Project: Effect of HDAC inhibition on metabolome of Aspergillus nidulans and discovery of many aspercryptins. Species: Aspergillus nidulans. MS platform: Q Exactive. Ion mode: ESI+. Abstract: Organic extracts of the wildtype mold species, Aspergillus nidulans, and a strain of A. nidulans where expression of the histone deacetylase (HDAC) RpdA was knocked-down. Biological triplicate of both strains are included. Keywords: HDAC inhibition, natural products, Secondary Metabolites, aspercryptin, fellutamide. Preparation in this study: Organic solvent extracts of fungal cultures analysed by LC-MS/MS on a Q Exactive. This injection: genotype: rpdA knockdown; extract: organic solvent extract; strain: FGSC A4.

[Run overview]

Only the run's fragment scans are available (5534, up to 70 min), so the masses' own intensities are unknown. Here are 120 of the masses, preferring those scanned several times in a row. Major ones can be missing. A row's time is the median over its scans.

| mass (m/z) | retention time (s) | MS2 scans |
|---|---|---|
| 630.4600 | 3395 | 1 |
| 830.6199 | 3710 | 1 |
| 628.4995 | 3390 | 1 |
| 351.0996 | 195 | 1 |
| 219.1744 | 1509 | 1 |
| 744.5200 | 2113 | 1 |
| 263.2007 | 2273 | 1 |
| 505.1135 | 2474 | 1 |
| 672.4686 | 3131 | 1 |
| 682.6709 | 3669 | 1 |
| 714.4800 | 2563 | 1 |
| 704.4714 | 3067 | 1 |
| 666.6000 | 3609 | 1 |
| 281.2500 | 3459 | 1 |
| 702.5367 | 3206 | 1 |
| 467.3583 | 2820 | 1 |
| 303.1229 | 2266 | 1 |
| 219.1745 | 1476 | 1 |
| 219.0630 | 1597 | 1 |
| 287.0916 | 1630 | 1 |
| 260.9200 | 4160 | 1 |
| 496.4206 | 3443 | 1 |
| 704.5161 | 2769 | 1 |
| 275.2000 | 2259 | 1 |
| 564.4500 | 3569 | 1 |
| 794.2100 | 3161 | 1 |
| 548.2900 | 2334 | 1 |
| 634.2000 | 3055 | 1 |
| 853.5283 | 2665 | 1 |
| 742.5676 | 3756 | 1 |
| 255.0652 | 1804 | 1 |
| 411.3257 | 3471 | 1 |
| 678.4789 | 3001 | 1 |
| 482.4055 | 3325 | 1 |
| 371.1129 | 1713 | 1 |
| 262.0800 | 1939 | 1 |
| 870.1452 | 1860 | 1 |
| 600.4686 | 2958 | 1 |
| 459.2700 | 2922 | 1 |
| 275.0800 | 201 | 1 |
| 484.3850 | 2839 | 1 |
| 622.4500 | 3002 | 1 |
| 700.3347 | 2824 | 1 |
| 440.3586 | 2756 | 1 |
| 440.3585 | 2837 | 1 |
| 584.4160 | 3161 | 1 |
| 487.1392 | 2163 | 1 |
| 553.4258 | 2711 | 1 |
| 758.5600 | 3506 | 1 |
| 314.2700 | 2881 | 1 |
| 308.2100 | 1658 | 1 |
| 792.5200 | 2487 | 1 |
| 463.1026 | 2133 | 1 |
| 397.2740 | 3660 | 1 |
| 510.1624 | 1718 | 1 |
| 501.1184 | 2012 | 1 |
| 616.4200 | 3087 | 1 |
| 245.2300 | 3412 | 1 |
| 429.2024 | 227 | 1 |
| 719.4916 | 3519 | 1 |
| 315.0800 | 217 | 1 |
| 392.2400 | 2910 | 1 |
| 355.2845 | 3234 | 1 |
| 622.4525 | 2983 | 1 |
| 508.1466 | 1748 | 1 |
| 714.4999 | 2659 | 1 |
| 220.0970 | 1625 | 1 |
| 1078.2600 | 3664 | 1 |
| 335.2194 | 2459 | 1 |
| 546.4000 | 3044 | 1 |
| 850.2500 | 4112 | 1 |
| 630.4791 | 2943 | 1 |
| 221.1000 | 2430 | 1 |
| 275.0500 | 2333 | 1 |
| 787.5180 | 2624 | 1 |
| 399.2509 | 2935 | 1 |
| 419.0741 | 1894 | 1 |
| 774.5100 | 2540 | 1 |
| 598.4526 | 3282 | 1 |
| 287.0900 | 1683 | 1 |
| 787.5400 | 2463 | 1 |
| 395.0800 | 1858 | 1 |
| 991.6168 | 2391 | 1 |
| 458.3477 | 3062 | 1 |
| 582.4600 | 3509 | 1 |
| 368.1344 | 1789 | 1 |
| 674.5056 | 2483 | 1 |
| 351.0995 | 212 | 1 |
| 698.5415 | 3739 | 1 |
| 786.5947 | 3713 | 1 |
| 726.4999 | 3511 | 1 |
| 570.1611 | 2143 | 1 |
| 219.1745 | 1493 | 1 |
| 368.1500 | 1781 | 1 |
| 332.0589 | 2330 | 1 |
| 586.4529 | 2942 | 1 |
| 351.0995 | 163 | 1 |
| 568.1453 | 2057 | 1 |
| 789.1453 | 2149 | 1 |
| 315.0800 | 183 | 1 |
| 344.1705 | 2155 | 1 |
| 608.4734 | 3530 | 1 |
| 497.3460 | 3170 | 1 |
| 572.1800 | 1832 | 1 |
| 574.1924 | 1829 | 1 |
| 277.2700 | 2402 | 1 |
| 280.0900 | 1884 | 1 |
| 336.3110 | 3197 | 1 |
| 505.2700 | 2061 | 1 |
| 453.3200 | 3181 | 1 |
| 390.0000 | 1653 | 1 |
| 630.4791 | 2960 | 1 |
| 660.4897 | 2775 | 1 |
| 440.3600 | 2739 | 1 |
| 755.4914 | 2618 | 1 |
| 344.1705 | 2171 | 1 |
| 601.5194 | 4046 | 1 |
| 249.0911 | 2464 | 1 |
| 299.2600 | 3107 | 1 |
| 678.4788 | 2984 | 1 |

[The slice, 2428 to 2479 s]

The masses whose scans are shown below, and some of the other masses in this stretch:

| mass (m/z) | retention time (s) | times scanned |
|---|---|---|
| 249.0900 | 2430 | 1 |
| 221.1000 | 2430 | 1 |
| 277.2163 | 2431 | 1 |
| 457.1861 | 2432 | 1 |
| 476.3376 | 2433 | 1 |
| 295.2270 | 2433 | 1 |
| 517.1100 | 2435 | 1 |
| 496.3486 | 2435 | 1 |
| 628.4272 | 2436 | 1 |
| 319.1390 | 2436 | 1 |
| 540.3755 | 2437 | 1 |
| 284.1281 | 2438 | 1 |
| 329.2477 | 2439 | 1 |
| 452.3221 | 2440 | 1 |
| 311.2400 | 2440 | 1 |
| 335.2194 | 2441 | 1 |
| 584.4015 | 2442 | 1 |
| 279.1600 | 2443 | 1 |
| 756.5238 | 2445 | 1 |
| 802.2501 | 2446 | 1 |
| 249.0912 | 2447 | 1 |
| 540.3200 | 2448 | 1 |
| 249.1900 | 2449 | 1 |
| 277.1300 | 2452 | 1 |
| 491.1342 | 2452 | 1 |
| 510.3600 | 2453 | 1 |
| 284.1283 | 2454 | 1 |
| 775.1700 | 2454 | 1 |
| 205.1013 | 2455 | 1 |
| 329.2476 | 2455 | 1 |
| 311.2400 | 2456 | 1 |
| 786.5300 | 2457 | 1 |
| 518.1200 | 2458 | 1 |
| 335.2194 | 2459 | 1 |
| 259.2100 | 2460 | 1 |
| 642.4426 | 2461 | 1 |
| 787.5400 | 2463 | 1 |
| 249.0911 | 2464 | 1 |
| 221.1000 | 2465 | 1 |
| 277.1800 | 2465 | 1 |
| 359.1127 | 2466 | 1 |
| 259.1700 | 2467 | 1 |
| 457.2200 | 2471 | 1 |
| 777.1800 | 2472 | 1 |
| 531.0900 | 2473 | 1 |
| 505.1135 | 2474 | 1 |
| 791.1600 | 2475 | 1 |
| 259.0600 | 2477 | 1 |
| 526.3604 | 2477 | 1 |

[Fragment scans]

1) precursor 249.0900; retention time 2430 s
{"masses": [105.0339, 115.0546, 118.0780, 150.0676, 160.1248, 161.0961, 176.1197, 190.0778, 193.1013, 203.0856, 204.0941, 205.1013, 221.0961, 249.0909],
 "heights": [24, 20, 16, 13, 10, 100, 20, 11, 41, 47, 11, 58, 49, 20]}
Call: The ion is C17H13O2+.
Peaks:
  249.0909: C17H13O2+ (precursor)
  221.0961: C16H13O+ loss of CO
  205.1013: C16H13+ loss of CO2
  204.0941: C16H12+•
  203.0856: C16H11+ loss of CH2O2
  193.1013: C15H13+ loss of C2O2
  190.0778: C15H10+•
  115.0546: C9H7+
  105.0339: C7H5O+

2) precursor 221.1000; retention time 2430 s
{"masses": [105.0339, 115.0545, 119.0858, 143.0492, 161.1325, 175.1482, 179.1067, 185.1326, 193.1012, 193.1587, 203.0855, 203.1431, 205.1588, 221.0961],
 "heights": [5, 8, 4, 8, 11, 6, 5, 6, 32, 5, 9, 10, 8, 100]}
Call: Small ions: 161.1325 C12H17+, 119.0858 C9H11+, 115.0545 C9H7+.

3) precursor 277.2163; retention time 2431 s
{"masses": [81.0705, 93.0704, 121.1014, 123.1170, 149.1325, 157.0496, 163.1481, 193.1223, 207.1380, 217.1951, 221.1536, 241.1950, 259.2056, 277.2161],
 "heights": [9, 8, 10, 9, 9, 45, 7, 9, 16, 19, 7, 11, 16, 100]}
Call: The ion is C18H29O2+.
Peaks:
  277.2161: C18H29O2+ (precursor)
  259.2056: C18H27O+ loss of H2O
  241.1950: C18H25+ loss of 2 H2O
  221.1536: C14H21O2+ loss of C4H8
  217.1951: C16H25+ loss of C2H4O2
  207.1380: C13H19O2+ loss of C5H10
  193.1223: C12H17O2+ loss of C6H12
  163.1481: C12H19+
  149.1325: C11H17+
  123.1170: C9H15+
  121.1014: C9H13+
  93.0704: C7H9+
  81.0705: C6H9+

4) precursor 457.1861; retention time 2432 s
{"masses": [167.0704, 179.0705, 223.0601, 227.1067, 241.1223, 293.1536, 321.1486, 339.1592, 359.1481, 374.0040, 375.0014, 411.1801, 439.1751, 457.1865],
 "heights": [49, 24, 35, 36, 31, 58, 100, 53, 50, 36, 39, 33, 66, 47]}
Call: The ion is C25H29O8+.
Peaks:
  457.1865: C25H29O8+ (precursor)
  439.1751: C25H27O7+ loss of H2O
  411.1801: C24H27O6+ loss of CH2O2
  339.1592: C21H23O4+
  321.1486: C21H21O3+
  293.1536: C20H21O2+
  241.1223: C16H17O2+
  227.1067: C15H15O2+
  223.0601: C11H11O5+
  179.0705: C10H11O3+
  167.0704: C9H11O3+

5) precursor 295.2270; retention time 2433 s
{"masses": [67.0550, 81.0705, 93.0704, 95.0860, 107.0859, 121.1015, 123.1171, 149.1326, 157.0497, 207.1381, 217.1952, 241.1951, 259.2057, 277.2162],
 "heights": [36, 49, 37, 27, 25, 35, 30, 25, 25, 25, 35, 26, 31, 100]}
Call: The ion is C18H31O3+.
Peaks:
  277.2162: C18H29O2+ loss of H2O
  259.2057: C18H27O+ loss of 2 H2O
  241.1951: C18H25+ loss of 3 H2O
  217.1952: C16H25+ loss of C2H6O3
  207.1381: C13H19O2+ loss of C5H12O
  149.1326: C11H17+
  123.1171: C9H15+
  121.1015: C9H13+
  107.0859: C8H11+
  95.0860: C7H11+
  93.0704: C7H9+
  81.0705: C6H9+
  67.0550: C5H7+

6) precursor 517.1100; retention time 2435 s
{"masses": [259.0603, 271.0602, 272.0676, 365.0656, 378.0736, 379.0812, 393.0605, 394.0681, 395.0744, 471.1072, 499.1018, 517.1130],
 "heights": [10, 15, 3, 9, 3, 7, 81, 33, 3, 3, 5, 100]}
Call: Ion C28H21O10+, likely [M+H]+ of C28H20O10; structure open.
Peaks:
  517.1130: C28H21O10+ (precursor)
  499.1018: C28H19O9+ loss of H2O
  394.0681: C21H14O8+•
  393.0605: C21H13O8+
  379.0812: C21H15O7+
  365.0656: C20H13O7+
  271.0602: C15H11O5+
  259.0603: C14H11O5+

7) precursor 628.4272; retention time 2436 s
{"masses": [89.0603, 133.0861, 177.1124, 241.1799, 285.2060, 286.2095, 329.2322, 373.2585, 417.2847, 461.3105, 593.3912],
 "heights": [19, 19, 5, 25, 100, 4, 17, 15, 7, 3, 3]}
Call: Ion C30H62NO12+, likely [M+NH4]+ of C30H58O12; structure open.
Peaks:
  329.2322: C18H33O5+
  285.2060: C16H29O4+
  241.1799: C14H25O3+
  177.1124: C8H17O4+
  133.0861: C6H13O3+
  89.0603: C4H9O2+
Possible structures for C30H58O12 [M+NH4]+ (probability):
  O=C(O)CCCCCCCCCCCCC(=O)OCCOCCOCCOCCOCCOCCOCCOCCO (in silico), p=16%
  none of these, p=84%

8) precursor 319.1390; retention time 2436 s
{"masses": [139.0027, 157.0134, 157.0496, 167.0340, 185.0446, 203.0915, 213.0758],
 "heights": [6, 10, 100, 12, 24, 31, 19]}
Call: Putatively Acetyltriethyl citrate (C14H22O8, [M+H]+): CCOC(=O)CC(CC(=O)OCC)(OC(C)=O)C(=O)OCC.
Peaks:
  213.0758: C10H13O5+
  203.0915: C9H15O5+
  185.0446: C8H9O5+
  167.0340: C8H7O4+
  157.0496: C7H9O4+
  157.0134: C6H5O5+

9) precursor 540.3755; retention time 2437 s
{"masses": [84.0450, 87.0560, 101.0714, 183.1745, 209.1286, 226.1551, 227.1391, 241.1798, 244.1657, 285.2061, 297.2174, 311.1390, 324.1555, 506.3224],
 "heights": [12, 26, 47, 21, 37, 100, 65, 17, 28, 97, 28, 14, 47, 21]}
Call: Tentatively CCCCCCCCCCCC(=O)NC(CC(N)=O)C(=O)NC(CCC(N)=O)C(=O)NC(C=O)CC(C)C or a related isomer (C27H49N5O6, [M+H]+). Class: Carboxylic acids and derivatives.
Peaks:
  324.1555: C15H22N3O5+
  297.2174: C16H29N2O3+
  285.2061: C16H29O4+
  244.1657: C11H22N3O3+
  241.1798: C14H25O3+
  227.1391: C11H19N2O3+
  226.1551: C11H20N3O2+
  209.1286: C11H17N2O2+
  183.1745: C12H23O+
  101.0714: C4H9N2O+
  87.0560: C3H7N2O+
  84.0450: C4H6NO+

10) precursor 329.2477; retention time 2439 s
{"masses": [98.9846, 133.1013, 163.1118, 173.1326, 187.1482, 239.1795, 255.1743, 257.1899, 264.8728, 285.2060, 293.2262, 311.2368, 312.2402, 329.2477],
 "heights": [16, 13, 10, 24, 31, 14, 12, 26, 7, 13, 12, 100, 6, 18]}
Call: The ion is C22H33O2+.
Peaks:
  329.2477: C22H33O2+ (precursor)
  311.2368: C22H31O+ loss of H2O
  293.2262: C22H29+ loss of 2 H2O
  257.1899: C18H25O+ loss of C4H8O
  255.1743: C18H23O+ loss of C4H10O
  239.1795: C18H23+ loss of C4H10O2
  187.1482: C14H19+
  173.1326: C13H17+
  163.1118: C11H15O+
  133.1013: C10H13+

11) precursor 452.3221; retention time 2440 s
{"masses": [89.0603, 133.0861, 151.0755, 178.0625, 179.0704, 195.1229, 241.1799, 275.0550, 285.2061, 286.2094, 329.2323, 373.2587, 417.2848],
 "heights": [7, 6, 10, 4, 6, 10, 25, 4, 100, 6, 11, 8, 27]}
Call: Losses from the precursor: H2O + NH3 to 417.2848. Small ions: 89.0603 C4H9O2+. Candidate ion formulas, none certain: C22H46NO8+, score 0.33.

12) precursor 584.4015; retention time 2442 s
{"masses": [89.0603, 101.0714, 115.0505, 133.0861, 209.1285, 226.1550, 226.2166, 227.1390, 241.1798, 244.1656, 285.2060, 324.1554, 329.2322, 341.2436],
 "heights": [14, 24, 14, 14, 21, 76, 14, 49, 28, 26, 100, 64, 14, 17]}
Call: Tentatively CCCCCCCCCCCC(O)CC(=O)NC(CC(N)=O)C(=O)NC(CCC(N)=O)C(=O)NC(C=O)CC(C)C or a related isomer (C29H53N5O7, [M+H]+).
Peaks:
  341.2436: C18H33N2O4+
  324.1554: C15H22N3O5+
  285.2060: C16H29O4+
  244.1656: C11H22N3O3+
  241.1798: C14H25O3+
  227.1390: C11H19N2O3+
  226.2166: C14H28NO+
  226.1550: C11H20N3O2+
  209.1285: C11H17N2O2+
  115.0505: C4H7N2O2+
  101.0714: C4H9N2O+
Possible structures for C29H53N5O7 [M+H]+ (probability):
  CCCCCCCCCCCC(O)CC(=O)NC(CC(N)=O)C(=O)NC(CCC(N)=O)C(=O)NC(C=O)CC(C)C, p=32%
  none of these, p=68%

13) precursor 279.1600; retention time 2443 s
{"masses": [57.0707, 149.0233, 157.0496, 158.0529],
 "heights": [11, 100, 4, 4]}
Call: Ion C16H23O4+, likely [M+H]+ of C16H22O4; structure open. Class: Benzene and substituted derivatives.
Peaks:
  149.0233: C8H5O3+
  57.0707: C4H9+

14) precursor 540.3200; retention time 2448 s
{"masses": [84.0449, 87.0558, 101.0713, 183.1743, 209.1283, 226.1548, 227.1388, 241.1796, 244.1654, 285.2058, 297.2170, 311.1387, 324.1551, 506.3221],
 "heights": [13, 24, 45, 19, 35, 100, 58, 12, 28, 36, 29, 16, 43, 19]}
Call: Small ions: 101.0713 C4H9N2O+, 87.0558 C3H7N2O+, 84.0449 C4H6NO+.

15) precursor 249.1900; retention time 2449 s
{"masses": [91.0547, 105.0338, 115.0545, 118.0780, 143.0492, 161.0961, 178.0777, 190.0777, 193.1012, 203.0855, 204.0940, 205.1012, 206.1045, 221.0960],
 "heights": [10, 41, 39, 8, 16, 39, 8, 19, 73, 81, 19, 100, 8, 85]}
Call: Not annotated.

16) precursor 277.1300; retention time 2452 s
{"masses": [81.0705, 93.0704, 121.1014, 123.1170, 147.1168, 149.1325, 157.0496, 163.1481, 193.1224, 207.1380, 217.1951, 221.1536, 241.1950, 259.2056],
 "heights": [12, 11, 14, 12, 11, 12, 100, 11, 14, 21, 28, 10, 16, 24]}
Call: Small ions: 147.1168 C11H15+, 123.1170 C9H15+, 121.1014 C9H13+, 93.0704 C7H9+, 81.0705 C6H9+.

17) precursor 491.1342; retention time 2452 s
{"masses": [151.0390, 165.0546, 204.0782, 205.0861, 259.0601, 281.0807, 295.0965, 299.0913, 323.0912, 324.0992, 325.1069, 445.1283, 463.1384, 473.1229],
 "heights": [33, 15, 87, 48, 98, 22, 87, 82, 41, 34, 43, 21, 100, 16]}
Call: Best ion formula, uncertain: C27H23O9+.
Peaks:
  473.1229: C27H21O8+ loss of H2O
  463.1384: C26H23O8+ loss of CO
  445.1283: C26H21O7+ loss of CH2O2
  325.1069: C19H17O5+
  324.0992: C19H16O5+•
  323.0912: C19H15O5+
  299.0913: C17H15O5+
  295.0965: C18H15O4+
  281.0807: C17H13O4+
  259.0601: C14H11O5+
  205.0861: C12H13O3+
  204.0782: C12H12O3+•
  165.0546: C9H9O3+
  151.0390: C8H7O3+

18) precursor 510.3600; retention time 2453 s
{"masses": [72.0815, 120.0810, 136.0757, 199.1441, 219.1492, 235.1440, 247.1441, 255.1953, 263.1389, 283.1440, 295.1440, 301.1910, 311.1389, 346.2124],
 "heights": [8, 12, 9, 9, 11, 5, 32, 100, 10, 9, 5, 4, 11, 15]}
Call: Small ions: 120.0810 C8H10N+, 72.0815 C4H10N+.

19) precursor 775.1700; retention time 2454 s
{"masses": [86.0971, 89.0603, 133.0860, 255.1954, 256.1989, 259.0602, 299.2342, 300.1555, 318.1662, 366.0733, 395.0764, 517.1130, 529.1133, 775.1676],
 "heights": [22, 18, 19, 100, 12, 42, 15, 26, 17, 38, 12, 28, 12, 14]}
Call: Small ions: 89.0603 C4H9O2+, 86.0971 C5H12N+. Commonly read as 89.0603 (polyethylene glycol unit), though other structures fit.

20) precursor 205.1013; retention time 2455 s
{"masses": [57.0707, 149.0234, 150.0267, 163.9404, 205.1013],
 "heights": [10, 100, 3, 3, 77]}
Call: Best ion formula, uncertain: C16H13+. Possibly formed in the source. Much of the strong signal is not assigned to this ion.

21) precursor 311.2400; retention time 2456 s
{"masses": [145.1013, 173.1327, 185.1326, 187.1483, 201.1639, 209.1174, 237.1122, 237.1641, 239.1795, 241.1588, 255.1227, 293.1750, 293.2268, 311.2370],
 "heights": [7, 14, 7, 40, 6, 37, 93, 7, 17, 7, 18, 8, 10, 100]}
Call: Unknown.

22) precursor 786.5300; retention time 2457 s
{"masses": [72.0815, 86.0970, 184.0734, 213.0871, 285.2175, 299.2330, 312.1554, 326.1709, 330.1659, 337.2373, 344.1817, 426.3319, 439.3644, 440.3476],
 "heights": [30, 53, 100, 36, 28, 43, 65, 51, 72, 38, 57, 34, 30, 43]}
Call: Small ions: 86.0970 C5H12N+, 72.0815 C4H10N+.

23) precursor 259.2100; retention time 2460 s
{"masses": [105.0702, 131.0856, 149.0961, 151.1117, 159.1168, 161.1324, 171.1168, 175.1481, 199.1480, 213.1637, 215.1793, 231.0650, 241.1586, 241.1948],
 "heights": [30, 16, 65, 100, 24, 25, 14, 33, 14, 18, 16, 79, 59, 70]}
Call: Not annotated.

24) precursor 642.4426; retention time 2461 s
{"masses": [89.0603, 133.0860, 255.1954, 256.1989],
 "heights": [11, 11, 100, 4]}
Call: Ion C31H64NO12+, likely [M+NH4]+ of C31H60O12; structure open.
Peaks:
  255.1954: C15H27O3+
  133.0860: C6H13O3+
  89.0603: C4H9O2+

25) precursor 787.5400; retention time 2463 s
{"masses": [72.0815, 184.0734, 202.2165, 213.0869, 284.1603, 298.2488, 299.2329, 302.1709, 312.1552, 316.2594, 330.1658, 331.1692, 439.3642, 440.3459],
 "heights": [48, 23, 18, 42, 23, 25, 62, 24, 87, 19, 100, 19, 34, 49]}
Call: Small ions: 72.0815 C4H10N+.

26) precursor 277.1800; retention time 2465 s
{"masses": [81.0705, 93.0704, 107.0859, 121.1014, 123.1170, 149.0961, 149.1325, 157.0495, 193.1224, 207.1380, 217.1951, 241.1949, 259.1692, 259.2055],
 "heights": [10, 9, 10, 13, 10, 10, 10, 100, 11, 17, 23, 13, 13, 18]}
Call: The ion is C17H25O3+.

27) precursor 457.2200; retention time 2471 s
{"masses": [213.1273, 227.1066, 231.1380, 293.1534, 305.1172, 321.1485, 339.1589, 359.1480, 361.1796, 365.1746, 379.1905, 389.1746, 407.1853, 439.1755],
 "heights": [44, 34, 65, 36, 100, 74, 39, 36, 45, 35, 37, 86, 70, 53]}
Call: Probably not a sample metabolite as such: calcium adduct ion, CaC17H39NO10+.

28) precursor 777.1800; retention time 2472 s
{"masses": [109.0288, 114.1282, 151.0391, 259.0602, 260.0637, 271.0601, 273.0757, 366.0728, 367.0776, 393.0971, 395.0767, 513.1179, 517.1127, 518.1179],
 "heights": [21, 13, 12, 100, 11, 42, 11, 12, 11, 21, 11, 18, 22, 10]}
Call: Small ions: 114.1282 C7H16N+, 109.0288 C6H5O2+.

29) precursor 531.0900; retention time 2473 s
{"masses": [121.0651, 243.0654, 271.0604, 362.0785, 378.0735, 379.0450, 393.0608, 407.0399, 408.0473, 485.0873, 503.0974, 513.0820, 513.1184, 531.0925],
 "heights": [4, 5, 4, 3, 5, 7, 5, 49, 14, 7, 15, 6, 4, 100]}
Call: Losses from the precursor: H2O to 513.0820, CO to 503.0974, CH2O2 to 485.0873. Small ions: 121.0651 C8H9O+. Candidate ion formulas, none certain: C20H23N2O13S+, score 0.22; C22H24ClO13+, score 0.10.

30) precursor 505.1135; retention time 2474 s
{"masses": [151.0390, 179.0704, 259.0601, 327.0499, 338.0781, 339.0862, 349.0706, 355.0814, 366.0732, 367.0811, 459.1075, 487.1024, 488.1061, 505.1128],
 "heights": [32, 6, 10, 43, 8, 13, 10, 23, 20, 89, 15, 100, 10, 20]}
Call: Ion C27H21O10+, likely [M+H]+ of C27H20O10; structure open.
Peaks:
  505.1128: C27H21O10+ (precursor)
  487.1024: C27H19O9+ loss of H2O
  459.1075: C26H19O8+ loss of CH2O2
  367.0811: C20H15O7+
  366.0732: C20H14O7+•
  355.0814: C19H15O7+
  349.0706: C20H13O6+
  339.0862: C19H15O6+
  327.0499: C17H11O7+
  259.0601: C14H11O5+
  179.0704: C10H11O3+
  151.0390: C8H7O3+

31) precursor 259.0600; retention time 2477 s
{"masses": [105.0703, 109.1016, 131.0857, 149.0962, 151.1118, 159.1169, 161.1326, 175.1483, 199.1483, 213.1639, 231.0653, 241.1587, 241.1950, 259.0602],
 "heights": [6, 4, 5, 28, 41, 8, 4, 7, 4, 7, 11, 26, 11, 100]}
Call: Losses from the precursor: CO to 231.0653. Small ions: 105.0703 C8H9+.

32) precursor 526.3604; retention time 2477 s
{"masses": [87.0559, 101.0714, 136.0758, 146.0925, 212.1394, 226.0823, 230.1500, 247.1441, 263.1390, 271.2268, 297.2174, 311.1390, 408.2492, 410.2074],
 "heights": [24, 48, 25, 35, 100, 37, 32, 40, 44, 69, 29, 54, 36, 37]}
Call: Ion C26H48N5O6+, likely [M+H]+ of C26H47N5O6; structure open.
Peaks:
  408.2492: C21H34N3O5+
  297.2174: C16H29N2O3+
  271.2268: C16H31O3+
  263.1390: C14H19N2O3+
  247.1441: C14H19N2O2+
  230.1500: C10H20N3O3+
  226.0823: C9H12N3O4+
  212.1394: C10H18N3O2+
  146.0925: C5H12N3O2+
  136.0758: C8H10NO+
  101.0714: C4H9N2O+
  87.0559: C3H7N2O+
Possible structures for C26H47N5O6 [M+H]+ (probability):
  CCCCCCCCCCCC(=O)NC(CC(N)=O)C(=O)NC(CCC(N)=O)C(=O)NC(C=O)C(C)C (in silico), p=13%
  none of these, p=87%

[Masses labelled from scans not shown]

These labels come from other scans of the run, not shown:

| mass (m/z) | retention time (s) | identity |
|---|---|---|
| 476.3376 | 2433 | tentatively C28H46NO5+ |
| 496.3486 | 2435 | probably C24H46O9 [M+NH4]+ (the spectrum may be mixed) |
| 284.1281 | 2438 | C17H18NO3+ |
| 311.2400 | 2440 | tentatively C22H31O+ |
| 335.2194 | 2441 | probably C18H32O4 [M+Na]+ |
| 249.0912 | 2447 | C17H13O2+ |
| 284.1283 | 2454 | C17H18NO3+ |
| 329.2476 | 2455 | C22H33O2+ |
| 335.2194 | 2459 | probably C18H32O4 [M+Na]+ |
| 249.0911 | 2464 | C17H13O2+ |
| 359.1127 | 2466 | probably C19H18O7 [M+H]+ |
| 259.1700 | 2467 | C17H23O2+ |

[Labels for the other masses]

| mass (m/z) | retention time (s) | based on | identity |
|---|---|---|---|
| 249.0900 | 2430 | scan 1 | C17H13O2+ |
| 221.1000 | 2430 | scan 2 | not assigned |
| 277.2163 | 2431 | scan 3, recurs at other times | C18H29O2+ (perhaps background, or a peak's tail) |
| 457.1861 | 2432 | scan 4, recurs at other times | C25H29O8+ (perhaps background, or a peak's tail) |
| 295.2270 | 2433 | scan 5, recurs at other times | C18H31O3+ (perhaps background, or a peak's tail) |
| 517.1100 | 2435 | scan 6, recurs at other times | probably C28H20O10 [M+H]+ (perhaps background, or a peak's tail) |
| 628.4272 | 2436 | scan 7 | probably C30H58O12 [M+NH4]+ |
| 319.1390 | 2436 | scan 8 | putatively Acetyltriethyl citrate, C14H22O8 [M+H]+, usually a lab contaminant |
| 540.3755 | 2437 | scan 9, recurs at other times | tentatively CCCCCCCCCCCC(=O)NC(CC(N)=O)C(=O)NC(CCC(N)=O)C(=O)NC(C=O)CC(C)C or an isomer, C27H49N5O6 [M+H]+ (perhaps background, or a peak's tail) |
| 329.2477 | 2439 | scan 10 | C22H33O2+ |
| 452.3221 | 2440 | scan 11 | not assigned |
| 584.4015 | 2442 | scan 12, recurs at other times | tentatively CCCCCCCCCCCC(O)CC(=O)NC(CC(N)=O)C(=O)NC(CCC(N)=O)C(=O)NC(C=O)CC(C)C or an isomer, C29H53N5O7 [M+H]+ (perhaps background, or a peak's tail) |
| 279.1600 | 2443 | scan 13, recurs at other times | probably C16H22O4 [M+H]+ (perhaps background, or a peak's tail) |
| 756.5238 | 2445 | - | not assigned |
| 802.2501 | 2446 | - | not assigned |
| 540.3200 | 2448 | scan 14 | not assigned |
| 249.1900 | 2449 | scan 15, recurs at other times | not assigned (perhaps background, or a peak's tail) |
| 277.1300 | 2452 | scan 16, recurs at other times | not assigned (perhaps background, or a peak's tail) |
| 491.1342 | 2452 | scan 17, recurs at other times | tentatively C27H23O9+ (perhaps background, or a peak's tail) |
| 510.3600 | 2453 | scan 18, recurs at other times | not assigned (perhaps background, or a peak's tail) |
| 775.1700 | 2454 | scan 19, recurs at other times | not assigned (perhaps background, or a peak's tail) |
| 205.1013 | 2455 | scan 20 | tentatively C16H13+ (the spectrum may be mixed) |
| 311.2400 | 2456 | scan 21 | not assigned |
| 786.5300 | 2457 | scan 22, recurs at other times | not assigned (perhaps background, or a peak's tail) |
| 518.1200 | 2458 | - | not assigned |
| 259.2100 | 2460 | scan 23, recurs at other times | not assigned (perhaps background, or a peak's tail) |
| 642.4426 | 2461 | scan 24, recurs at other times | probably C31H60O12 [M+NH4]+ (perhaps background, or a peak's tail) |
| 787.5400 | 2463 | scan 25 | not assigned |
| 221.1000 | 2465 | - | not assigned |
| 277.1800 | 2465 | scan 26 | probably C17H25O3+ |
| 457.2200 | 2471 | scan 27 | probably a calcium adduct ion |
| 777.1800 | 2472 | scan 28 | not assigned |
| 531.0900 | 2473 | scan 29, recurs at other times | not assigned (perhaps background, or a peak's tail) |
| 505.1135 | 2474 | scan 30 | probably C27H20O10 [M+H]+ |
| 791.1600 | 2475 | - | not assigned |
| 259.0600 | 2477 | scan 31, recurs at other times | not assigned (perhaps background, or a peak's tail) |
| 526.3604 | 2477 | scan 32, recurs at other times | probably C26H47N5O6 [M+H]+ (perhaps background, or a peak's tail) |